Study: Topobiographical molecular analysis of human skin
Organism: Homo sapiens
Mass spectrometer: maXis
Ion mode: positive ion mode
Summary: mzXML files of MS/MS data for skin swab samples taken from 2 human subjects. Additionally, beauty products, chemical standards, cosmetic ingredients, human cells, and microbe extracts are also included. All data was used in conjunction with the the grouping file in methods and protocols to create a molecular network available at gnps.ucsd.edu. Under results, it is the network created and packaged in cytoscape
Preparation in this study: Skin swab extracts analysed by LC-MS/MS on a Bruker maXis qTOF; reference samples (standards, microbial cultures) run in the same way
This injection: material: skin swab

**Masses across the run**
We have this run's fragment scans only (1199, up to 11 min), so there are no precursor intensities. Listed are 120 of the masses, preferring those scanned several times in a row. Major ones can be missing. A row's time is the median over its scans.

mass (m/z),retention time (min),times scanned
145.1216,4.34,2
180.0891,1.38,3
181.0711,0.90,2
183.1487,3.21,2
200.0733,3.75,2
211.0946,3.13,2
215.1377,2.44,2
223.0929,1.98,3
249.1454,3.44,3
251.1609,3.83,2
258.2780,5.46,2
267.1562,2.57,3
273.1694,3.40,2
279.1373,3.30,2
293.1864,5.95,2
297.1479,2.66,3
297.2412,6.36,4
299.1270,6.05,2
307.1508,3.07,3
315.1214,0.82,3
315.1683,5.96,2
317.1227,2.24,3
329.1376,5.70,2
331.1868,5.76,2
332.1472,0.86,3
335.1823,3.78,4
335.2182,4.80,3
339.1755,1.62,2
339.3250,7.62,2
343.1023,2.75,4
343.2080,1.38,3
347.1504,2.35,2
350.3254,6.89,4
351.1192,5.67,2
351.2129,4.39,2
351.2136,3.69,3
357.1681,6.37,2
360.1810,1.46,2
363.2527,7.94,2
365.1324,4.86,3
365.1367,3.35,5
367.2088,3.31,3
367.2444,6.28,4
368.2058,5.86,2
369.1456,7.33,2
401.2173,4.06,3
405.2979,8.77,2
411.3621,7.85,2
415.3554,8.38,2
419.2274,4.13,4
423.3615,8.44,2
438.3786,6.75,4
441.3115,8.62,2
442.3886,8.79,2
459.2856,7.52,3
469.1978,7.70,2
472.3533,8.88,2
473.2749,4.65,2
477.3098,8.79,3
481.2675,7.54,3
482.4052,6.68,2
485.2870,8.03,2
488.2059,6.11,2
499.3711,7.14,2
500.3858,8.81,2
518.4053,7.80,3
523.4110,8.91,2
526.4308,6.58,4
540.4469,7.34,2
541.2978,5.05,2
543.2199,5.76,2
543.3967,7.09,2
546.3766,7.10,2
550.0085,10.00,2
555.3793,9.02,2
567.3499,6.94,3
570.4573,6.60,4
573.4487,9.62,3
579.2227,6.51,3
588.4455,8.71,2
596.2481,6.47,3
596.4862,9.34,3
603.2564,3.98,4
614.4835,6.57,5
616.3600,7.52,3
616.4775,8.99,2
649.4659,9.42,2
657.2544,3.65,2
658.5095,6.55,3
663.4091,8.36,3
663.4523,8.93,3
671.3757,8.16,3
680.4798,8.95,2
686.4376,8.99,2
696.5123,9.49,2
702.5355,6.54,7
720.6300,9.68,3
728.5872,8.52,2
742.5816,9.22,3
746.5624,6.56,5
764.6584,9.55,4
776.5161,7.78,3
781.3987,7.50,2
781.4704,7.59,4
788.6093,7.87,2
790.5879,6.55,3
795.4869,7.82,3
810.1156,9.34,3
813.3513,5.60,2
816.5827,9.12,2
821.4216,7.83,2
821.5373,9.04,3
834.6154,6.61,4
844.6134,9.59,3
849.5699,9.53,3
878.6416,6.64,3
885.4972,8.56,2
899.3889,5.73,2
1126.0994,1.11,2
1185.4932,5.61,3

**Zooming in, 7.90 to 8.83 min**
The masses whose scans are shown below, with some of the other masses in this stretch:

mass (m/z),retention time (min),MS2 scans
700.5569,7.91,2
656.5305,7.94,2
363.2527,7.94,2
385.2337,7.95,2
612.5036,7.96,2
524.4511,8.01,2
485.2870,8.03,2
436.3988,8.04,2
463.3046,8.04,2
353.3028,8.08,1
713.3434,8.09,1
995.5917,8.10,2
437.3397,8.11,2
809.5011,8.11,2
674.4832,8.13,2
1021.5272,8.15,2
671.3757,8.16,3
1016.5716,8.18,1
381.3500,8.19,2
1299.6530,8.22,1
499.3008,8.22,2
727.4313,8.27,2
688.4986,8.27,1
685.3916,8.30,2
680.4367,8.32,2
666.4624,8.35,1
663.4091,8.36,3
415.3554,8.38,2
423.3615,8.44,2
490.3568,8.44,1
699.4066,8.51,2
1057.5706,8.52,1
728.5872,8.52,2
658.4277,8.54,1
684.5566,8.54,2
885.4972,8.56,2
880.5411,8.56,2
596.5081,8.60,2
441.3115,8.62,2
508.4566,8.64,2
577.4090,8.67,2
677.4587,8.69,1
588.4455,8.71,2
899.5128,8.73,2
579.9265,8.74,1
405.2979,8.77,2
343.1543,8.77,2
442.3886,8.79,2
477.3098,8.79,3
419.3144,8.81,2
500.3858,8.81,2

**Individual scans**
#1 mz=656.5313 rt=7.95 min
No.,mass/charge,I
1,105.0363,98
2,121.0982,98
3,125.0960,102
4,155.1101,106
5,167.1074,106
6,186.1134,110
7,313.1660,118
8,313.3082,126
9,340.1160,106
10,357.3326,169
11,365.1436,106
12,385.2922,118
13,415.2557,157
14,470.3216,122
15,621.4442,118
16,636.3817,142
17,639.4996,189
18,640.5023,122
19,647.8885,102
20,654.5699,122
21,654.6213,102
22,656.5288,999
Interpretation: Tentative composition C34H74NO10+. A better scan would help confirm this.

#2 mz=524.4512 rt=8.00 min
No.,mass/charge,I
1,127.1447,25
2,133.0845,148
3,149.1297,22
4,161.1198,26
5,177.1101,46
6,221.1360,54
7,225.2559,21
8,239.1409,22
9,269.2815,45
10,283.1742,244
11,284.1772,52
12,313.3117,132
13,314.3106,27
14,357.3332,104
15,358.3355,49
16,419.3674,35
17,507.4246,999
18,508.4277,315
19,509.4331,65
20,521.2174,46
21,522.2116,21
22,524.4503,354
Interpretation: Tentatively CCCCCCCCCCCCCCCCOCCOCCOCCOCCOCCOCCO or a related isomer (C28H58O7, [M+NH4]+). Confidence 0.51. Likely class: Organooxygen compounds.
Peak assignments: 524.4503: C28H62NO7+ (precursor); 507.4246: C28H59O7+; 283.1742: C12H27O7+; 269.2815: C18H37O+

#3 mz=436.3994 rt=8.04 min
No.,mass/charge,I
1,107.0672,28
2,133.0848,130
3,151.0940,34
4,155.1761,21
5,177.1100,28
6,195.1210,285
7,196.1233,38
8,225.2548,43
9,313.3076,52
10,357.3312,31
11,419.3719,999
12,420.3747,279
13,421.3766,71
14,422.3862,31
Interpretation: Tentatively 2-[2-[2-(2-hexadecoxyethoxy)ethoxy]ethoxy]ethanol, CCCCCCCCCCCCCCCCOCCOCCOCCOCCO or a related isomer (C24H50O5, [M+NH4]+). Confidence 0.53. Likely class: Organooxygen compounds.
Peak assignments: 419.3719: C24H51O5+; 225.2548: C16H33+; 195.1210: C8H19O5+

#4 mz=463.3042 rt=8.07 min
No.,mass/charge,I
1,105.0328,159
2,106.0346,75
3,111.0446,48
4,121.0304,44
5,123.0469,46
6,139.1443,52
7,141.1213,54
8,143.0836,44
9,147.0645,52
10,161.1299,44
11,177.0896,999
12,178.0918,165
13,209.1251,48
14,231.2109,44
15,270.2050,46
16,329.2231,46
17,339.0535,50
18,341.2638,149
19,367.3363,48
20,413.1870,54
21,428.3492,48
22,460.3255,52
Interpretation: C27H43O6+; most likely C27H42O6 as [M+H]+. No structure assigned. A better scan would help confirm this. Confidence 0.90.
Peak assignments: 341.2638: C20H37O4+; 329.2231: C25H29+; 231.2109: C17H27+; 177.0896: C11H13O2+; 161.1299: C12H17+; 147.0645: C6H11O4+; 143.0836: C11H11+; 111.0446: C6H7O2+; 105.0328: C7H5O+

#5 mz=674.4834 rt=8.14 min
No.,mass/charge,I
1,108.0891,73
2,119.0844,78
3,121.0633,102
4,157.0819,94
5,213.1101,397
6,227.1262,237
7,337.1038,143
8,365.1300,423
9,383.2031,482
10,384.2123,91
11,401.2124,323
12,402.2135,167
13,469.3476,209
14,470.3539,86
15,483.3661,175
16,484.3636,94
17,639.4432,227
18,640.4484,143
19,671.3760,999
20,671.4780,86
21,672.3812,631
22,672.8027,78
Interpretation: Composition C36H68NO10+; not identified further. A better scan would help confirm this.

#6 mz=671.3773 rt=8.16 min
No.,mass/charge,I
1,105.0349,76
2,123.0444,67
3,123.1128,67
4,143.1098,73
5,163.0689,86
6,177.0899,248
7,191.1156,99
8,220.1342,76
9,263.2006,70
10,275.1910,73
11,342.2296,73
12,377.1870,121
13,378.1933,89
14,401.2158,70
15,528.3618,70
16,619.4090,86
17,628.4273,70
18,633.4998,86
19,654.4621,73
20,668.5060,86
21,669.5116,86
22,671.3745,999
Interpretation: Tentative composition C36H56NaO10+. This ion alone may not settle the call.

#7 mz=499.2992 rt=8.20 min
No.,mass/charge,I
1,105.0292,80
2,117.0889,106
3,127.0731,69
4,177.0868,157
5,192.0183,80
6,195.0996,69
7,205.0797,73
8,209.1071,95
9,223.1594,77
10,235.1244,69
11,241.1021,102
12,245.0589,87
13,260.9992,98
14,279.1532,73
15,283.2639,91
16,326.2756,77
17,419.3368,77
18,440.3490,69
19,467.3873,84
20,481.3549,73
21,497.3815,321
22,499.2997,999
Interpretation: Tentative composition C28H44NaO6+. This ion alone may not settle the call.

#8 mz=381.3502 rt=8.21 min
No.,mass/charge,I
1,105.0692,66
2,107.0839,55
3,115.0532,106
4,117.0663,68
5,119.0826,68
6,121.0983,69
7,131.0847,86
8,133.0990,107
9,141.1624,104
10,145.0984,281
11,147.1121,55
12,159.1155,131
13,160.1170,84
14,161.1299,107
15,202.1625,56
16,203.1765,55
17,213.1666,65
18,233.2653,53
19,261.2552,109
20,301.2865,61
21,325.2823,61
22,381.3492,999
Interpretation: Tentative composition C28H45+. A better scan would help confirm this. Confidence 0.70.
Structure candidates, most likely first: C=C(CCC(C)C1CCC2C3CC=C4C=CCCC4(C)C3CCC12C)C(C)C as [M+H]+ 0.09; CC(C)C(C)C=CC(C)C1CCC2C3=CCC4CC=CCC4(C)C3CCC21C as [M+H]+ 0.06; 22-hydroxycampesterol, CC(C)C(C)CC(O)C(C)C1CCC2C3CC=C4CC(O)CCC4(C)C3CCC12C as [M+H-2H2O]+ 0.05; something else 0.80
Peak assignments: 381.3492: C28H45+ (precursor); 301.2865: C22H37+; 261.2552: C19H33+; 203.1765: C15H23+; 161.1299: C12H17+; 159.1155: C12H15+; 141.1624: C10H21+; 133.0990: C10H13+; 131.0847: C10H11+; 115.0532: C9H7+; 107.0839: C8H11+; 105.0692: C8H9+

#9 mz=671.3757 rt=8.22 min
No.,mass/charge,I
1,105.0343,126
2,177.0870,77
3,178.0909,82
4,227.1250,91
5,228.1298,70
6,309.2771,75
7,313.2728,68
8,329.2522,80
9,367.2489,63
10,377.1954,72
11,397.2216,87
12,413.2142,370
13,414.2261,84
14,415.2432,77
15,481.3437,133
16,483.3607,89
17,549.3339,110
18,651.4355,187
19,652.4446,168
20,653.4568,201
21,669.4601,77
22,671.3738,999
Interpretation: C36H56NaO10+; most likely C36H56O10 as [M+Na]+. No structure assigned. This ion alone may not settle the call. Confidence 0.71.
Peak assignments: 671.3738: C36H56NaO10+ (precursor); 367.2489: C21H35O5+; 313.2728: C19H37O3+; 177.0870: C9H14NaO2+; 105.0343: C7H5O+

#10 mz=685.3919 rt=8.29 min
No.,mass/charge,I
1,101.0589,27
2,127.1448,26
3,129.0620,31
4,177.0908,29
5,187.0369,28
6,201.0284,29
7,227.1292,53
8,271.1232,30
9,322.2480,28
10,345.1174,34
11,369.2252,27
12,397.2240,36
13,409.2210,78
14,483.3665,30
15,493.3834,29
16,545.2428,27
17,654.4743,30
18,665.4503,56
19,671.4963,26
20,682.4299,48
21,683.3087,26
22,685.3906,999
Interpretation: C37H58NaO10+; most likely C37H58O10 as [M+Na]+. No structure assigned. This ion alone may not settle the call. Confidence 0.79.
Peak assignments: 685.3906: C37H58NaO10+ (precursor); 397.2240: C21H33O7+; 227.1292: C12H19O4+; 177.0908: C11H13O2+; 101.0589: C5H9O2+

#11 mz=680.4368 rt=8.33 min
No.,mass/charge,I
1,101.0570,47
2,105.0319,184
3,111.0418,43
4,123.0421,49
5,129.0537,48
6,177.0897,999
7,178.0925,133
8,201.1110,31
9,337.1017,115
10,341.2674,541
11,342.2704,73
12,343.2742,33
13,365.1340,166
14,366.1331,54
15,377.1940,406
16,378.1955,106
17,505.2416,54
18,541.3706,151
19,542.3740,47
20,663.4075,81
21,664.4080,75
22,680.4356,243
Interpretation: Comes out with scan 10, and the two masses fit one molecule, C37H58O10, as [M+Na]+ there and [M+NH4]+ here. That would make the ion C37H62NO10+.
Peak assignments: 680.4356: C37H62NO10+ (precursor); 664.4080: C36H58NO10+; 663.4075: C37H59O10+; 541.3706: C30H53O8+; 377.1940: C21H29O6+; 341.2674: C20H37O4+; 177.0897: C11H13O2+; 129.0537: C6H9O3+; 123.0421: C7H7O2+; 111.0418: C6H7O2+; 105.0319: C7H5O+

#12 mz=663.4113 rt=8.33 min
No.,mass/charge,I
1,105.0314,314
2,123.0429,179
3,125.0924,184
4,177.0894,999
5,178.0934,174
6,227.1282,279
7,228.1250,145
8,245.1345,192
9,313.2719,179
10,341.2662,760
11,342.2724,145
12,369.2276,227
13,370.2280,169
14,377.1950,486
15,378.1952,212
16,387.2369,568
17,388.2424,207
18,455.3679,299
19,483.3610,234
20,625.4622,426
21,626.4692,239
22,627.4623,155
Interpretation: Comes out with scan 10, and the two masses fit one molecule, C37H58O10, as [M+Na]+ there and [M+H]+ here. That would make the ion C37H59O10+.
Peak assignments: 387.2369: C20H35O7+; 377.1950: C21H29O6+; 369.2276: C20H33O6+; 341.2662: C20H37O4+; 313.2719: C19H37O3+; 245.1345: C12H21O5+; 227.1282: C12H19O4+; 177.0894: C11H13O2+; 123.0429: C7H7O2+; 105.0314: C7H5O+

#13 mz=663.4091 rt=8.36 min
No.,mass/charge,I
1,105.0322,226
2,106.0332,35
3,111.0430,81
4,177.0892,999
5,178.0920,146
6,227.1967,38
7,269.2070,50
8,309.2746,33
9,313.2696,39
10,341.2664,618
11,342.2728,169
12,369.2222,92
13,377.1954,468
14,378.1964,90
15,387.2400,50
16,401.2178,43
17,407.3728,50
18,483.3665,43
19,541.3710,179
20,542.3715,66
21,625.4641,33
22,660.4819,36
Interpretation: Elutes with scan 10, and together they fit one molecule, C37H58O10, as [M+Na]+ there and [M+H]+ here. So this ion is probably C37H59O10+.
Peak assignments: 541.3710: C30H53O8+; 483.3665: C28H51O6+; 401.2178: C20H33O8+; 387.2400: C20H35O7+; 377.1954: C21H29O6+; 369.2222: C20H33O6+; 341.2664: C20H37O4+; 269.2070: C16H29O3+; 177.0892: C11H13O2+; 111.0430: C6H7O2+; 105.0322: C7H5O+

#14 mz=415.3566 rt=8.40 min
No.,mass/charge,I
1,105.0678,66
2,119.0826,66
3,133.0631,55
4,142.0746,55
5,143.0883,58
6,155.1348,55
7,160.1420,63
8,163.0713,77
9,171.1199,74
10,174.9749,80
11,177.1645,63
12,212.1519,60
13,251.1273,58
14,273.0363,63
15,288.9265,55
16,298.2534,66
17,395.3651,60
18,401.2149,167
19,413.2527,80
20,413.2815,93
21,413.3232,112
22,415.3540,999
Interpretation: Tentative composition C28H47O2+. A better scan would help confirm this.

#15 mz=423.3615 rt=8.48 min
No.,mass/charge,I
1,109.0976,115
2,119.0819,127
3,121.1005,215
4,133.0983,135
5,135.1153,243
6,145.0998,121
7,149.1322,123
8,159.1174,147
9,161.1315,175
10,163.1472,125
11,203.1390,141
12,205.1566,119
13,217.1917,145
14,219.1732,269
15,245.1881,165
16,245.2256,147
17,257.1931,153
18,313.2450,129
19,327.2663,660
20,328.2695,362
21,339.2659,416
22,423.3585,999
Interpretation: C30H47O+; most likely C30H46O as [M+H]+. No structure assigned. Confidence 0.81.
Peak assignments: 423.3585: C30H47O+ (precursor); 339.2659: C24H35O+; 327.2663: C23H35O+; 245.2256: C18H29+; 245.1881: C17H25O+; 219.1732: C15H23O+; 217.1917: C16H25+; 205.1566: C14H21O+; 163.1472: C12H19+; 161.1315: C12H17+; 159.1174: C12H15+; 149.1322: C11H17+; 145.0998: C11H13+; 135.1153: C10H15+; 121.1005: C9H13+

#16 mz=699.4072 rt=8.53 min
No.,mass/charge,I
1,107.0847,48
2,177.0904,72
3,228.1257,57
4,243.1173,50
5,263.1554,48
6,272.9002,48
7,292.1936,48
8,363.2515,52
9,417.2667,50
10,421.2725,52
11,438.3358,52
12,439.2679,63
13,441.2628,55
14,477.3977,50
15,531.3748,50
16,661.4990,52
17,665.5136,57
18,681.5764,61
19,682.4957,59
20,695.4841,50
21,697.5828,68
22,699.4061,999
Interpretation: Tentative composition C38H60NaO10+. This ion alone may not settle the call.

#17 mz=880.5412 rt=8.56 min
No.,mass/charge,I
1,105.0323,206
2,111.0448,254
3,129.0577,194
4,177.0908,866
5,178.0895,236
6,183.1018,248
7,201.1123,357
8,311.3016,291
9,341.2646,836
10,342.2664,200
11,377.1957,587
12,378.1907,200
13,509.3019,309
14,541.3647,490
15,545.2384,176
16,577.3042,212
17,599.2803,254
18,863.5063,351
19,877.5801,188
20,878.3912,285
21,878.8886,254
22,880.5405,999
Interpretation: Tentative composition C47H78NO14+. A better scan would help confirm this. Confidence 0.81.
Peak assignments: 880.5405: C47H78NO14+ (precursor); 863.5063: C47H75O14+; 541.3647: C30H53O8+; 509.3019: C28H45O8+; 378.1907: C20H28NO6+; 377.1957: C21H29O6+; 341.2646: C20H37O4+; 201.1123: C10H17O4+; 183.1018: C10H15O3+; 177.0908: C11H13O2+; 111.0448: C6H7O2+; 105.0323: C7H5O+

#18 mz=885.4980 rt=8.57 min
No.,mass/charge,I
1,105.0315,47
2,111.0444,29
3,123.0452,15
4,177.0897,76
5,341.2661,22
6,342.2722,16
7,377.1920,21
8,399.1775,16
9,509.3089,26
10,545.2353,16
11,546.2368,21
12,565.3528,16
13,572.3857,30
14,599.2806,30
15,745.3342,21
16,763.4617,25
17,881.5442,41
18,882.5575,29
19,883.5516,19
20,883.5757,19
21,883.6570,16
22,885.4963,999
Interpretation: Tentative composition C47H74NaO14+. Confidence 0.59.
Peak assignments: 885.4963: C47H74NaO14+ (precursor); 745.3342: C37H54NaO14+; 123.0452: C7H7O2+; 111.0444: C6H7O2+

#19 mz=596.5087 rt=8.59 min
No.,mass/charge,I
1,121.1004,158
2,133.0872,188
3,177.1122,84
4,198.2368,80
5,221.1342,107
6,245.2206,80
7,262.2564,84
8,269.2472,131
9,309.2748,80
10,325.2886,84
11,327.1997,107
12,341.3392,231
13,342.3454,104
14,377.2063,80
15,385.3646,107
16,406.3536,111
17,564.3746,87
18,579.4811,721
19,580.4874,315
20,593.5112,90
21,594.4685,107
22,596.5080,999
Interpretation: Composition C32H70NO8+; not identified further. Confidence 0.96. Likely class: Organooxygen compounds. A better scan would help confirm this.
Peak assignments: 596.5080: C32H70NO8+ (precursor); 579.4811: C32H67O8+; 406.3536: C22H48NO5+; 327.1997: C14H31O8+; 325.2886: C24H37+; 309.2748: C20H37O2+; 269.2472: C17H33O2+; 121.1004: C9H13+

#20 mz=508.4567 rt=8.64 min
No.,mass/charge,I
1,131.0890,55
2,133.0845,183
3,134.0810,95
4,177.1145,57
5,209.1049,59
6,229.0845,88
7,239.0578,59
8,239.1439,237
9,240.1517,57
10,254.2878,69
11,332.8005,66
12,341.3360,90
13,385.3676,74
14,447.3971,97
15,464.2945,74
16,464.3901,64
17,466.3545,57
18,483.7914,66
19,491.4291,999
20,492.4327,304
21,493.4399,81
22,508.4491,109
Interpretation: C28H62NO6+; most likely C28H58O6 as [M+NH4]+. No structure assigned. Confidence 0.90. Likely class: Organooxygen compounds. A better scan would help confirm this.
Structure candidates for C28H58O6 [M+NH4]+, most likely first: 2-[2-[2-[2-(2-octadecoxyethoxy)ethoxy]ethoxy]ethoxy]ethanol, CCCCCCCCCCCCCCCCCCOCCOCCOCCOCCOCCO 0.36; something else 0.64
Peak assignments: 508.4491: C28H62NO6+ (precursor); 491.4291: C28H59O6+; 464.3901: C25H54NO6+; 447.3971: C26H55O5+

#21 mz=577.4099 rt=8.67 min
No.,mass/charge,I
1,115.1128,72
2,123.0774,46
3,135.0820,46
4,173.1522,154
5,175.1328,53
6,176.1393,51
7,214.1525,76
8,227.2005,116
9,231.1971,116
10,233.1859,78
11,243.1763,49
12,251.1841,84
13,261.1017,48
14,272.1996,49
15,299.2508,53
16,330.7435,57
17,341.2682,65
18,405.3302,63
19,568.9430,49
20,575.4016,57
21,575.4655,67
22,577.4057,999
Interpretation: C32H58NaO7+; most likely C32H58O7 as [M+Na]+. No structure assigned. This ion alone may not settle the call. Confidence 0.82.
Peak assignments: 577.4057: C32H58NaO7+ (precursor); 251.1841: C12H27O5+; 233.1859: C14H26NaO+; 227.2005: C14H27O2+; 175.1328: C9H19O3+; 173.1522: C10H21O2+; 123.0774: C6H12NaO+; 115.1128: C7H15O+

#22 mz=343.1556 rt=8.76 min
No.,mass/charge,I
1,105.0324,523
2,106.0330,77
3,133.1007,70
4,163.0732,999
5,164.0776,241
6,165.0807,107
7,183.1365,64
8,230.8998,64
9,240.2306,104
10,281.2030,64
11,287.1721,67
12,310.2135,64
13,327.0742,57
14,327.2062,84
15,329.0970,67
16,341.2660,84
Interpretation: Tentatively Di(propylene glycol) dibenzoate, CC(COCC(C)OC(=O)c1ccccc1)OC(=O)c1ccccc1 (C20H22O5, [M+H]+). A better scan would help confirm this. Confidence 0.68.
Structure candidates for C20H22O5 [M+H]+, most likely first: Di(propylene glycol) dibenzoate, CC(COCC(C)OC(=O)c1ccccc1)OC(=O)c1ccccc1 0.68; 3-(3-benzoyloxypropoxy)propyl benzoate, O=C(OCCCOCCCOC(=O)c1ccccc1)c1ccccc1 0.08; 2-(2-benzoyloxypropoxy)propyl benzoate, CC(COC(=O)c1ccccc1)OCC(C)OC(=O)c1ccccc1 0.05; something else 0.19
Peak assignments: 163.0732: C10H11O2+; 133.1007: C10H13+; 105.0324: C7H5O+

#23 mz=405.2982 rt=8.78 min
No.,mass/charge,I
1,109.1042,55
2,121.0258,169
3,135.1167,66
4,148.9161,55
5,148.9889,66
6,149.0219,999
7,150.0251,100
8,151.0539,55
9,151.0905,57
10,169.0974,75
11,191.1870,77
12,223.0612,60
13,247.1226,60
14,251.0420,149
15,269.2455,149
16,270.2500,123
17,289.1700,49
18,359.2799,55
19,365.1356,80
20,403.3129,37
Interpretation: Tentative composition C25H41O4+. Confidence 0.53.
Structure candidates for C25H40O4 [M+H]+, most likely first: 1-O-hexyl 2-O-undecyl benzene-1,2-dicarboxylate, CCCCCCCCCCCOC(=O)c1ccccc1C(=O)OCCCCCC 0.12; 2-O-dodecyl 1-O-pentyl benzene-1,2-dicarboxylate, CCCCCCCCCCCCOC(=O)c1ccccc1C(=O)OCCCCC 0.05; something else 0.83
Peak assignments: 269.2455: C17H33O2+; 151.0539: C12H7+; 149.0219: C8H5O3+; 135.1167: C10H15+; 121.0258: C7H5O2+

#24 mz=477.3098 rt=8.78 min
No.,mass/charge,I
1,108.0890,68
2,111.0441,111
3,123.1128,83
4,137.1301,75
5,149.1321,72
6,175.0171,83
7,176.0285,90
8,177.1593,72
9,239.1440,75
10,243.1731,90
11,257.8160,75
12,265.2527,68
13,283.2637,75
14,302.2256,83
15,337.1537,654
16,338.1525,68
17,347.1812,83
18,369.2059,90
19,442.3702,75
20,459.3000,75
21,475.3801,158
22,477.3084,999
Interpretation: C26H47NaO4P+; most likely C26H47O4P as [M+Na]+. No structure assigned. A better scan would help confirm this. Confidence 0.87.
Structure candidates for C26H47O4P [M+Na]+, most likely first: bis(8-methylnonyl) phenyl phosphate, CC(C)CCCCCCCOP(=O)(OCCCCCCCC(C)C)Oc1ccccc1 0.33; didecyl phenyl phosphate, CCCCCCCCCCOP(=O)(OCCCCCCCCCC)Oc1ccccc1 0.18; (4-hydroxyphenyl) bis(8-methylnonyl) phosphite, CC(C)CCCCCCCOP(OCCCCCCCC(C)C)Oc1ccc(O)cc1 0.04; something else 0.45
Peak assignments: 477.3084: C26H47NaO4P+ (precursor); 459.3000: C26H45NaO3P+; 337.1537: C16H27NaO4P+; 265.2527: C18H33O+; 239.1440: C17H19O+; 149.1321: C11H17+

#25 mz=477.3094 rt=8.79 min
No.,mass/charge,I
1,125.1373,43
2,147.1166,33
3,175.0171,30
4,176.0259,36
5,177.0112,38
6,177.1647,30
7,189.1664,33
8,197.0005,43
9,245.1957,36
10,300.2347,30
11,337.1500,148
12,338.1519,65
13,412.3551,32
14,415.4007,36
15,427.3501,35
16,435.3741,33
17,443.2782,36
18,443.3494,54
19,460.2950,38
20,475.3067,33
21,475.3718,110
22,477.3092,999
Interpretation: Composition C26H47NaO4P+; not identified further. A better scan would help confirm this.

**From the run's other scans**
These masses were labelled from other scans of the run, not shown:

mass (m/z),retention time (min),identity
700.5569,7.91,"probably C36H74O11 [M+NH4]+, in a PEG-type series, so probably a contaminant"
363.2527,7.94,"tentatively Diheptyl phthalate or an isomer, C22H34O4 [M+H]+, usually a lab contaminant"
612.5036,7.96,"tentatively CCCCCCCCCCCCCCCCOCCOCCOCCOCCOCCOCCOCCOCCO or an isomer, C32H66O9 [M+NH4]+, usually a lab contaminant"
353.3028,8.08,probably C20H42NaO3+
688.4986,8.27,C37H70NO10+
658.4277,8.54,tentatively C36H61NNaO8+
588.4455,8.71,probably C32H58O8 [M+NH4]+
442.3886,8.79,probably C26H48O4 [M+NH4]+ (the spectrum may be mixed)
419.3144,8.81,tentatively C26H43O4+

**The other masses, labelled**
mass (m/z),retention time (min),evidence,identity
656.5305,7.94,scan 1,"tentatively C34H74NO10+, in a PEG-type series, so probably a contaminant"
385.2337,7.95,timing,"probably [M+Na]+ of the molecule that gives 363.2527 (tentatively Diheptyl phthalate or an isomer), usually a lab contaminant"
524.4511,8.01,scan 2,"tentatively CCCCCCCCCCCCCCCCOCCOCCOCCOCCOCCOCCO or an isomer, C28H58O7 [M+NH4]+, usually a lab contaminant"
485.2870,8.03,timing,probably [M+Na]+ of the molecule that gives 463.3046 (C27H42O6)
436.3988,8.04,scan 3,"tentatively 2-[2-[2-(2-hexadecoxyethoxy)ethoxy]ethoxy]ethanol or an isomer, C24H50O5 [M+NH4]+, usually a lab contaminant"
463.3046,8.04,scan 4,probably C27H42O6 [M+H]+
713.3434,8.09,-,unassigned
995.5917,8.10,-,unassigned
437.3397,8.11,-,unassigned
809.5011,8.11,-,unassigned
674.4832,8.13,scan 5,probably C36H68NO10+
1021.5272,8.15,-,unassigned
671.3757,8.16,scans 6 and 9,probably C36H56O10 [M+Na]+
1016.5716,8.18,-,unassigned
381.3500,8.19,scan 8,tentatively C28H45+
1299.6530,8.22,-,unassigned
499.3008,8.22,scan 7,tentatively C28H44NaO6+
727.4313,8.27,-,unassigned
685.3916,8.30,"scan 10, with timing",probably [M+Na]+ of the molecule that gives 680.4367 (C37H58O10)
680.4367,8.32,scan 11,probably C37H58O10 [M+NH4]+
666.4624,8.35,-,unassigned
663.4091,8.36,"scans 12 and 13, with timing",probably [M+H]+ of the molecule that gives 680.4367 (C37H58O10)
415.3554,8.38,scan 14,tentatively C28H47O2+
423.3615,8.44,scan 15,probably C30H46O [M+H]+
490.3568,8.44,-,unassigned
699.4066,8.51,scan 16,tentatively C38H60NaO10+
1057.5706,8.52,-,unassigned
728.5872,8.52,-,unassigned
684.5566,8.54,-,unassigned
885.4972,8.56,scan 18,tentatively C47H74NaO14+
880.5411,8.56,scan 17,tentatively C47H78NO14+
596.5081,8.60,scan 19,"probably C32H70NO8+, in a PEG-type series, so probably a contaminant"
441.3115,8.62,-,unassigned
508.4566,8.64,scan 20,"probably C28H58O6 [M+NH4]+, in a PEG-type series, so probably a contaminant"
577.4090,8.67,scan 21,probably C32H58O7 [M+Na]+
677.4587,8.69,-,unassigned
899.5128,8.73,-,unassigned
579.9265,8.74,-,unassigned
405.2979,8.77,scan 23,tentatively C25H41O4+
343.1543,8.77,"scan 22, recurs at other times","tentatively Di(propylene glycol) dibenzoate, C20H22O5 [M+H]+, usually a lab contaminant (perhaps background, or a peak's tail)"
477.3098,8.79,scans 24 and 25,probably C26H47O4P [M+Na]+
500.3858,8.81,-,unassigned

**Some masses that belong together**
- At 7.94 min, 2 masses probably come from one molecule, tentatively Diheptyl phthalate or an isomer (C22H34O4), usually a lab contaminant: 363.2527 [M+H]+ and 385.2337 [M+Na]+.
- At 8.04 min, 2 masses probably come from one molecule, C27H42O6: 463.3046 [M+H]+ and 485.2870 [M+Na]+.
- At 8.32 min, 3 masses probably come from one molecule, C37H58O10: 680.4367 [M+NH4]+, 663.4091 [M+H]+ and 685.3916 [M+Na]+.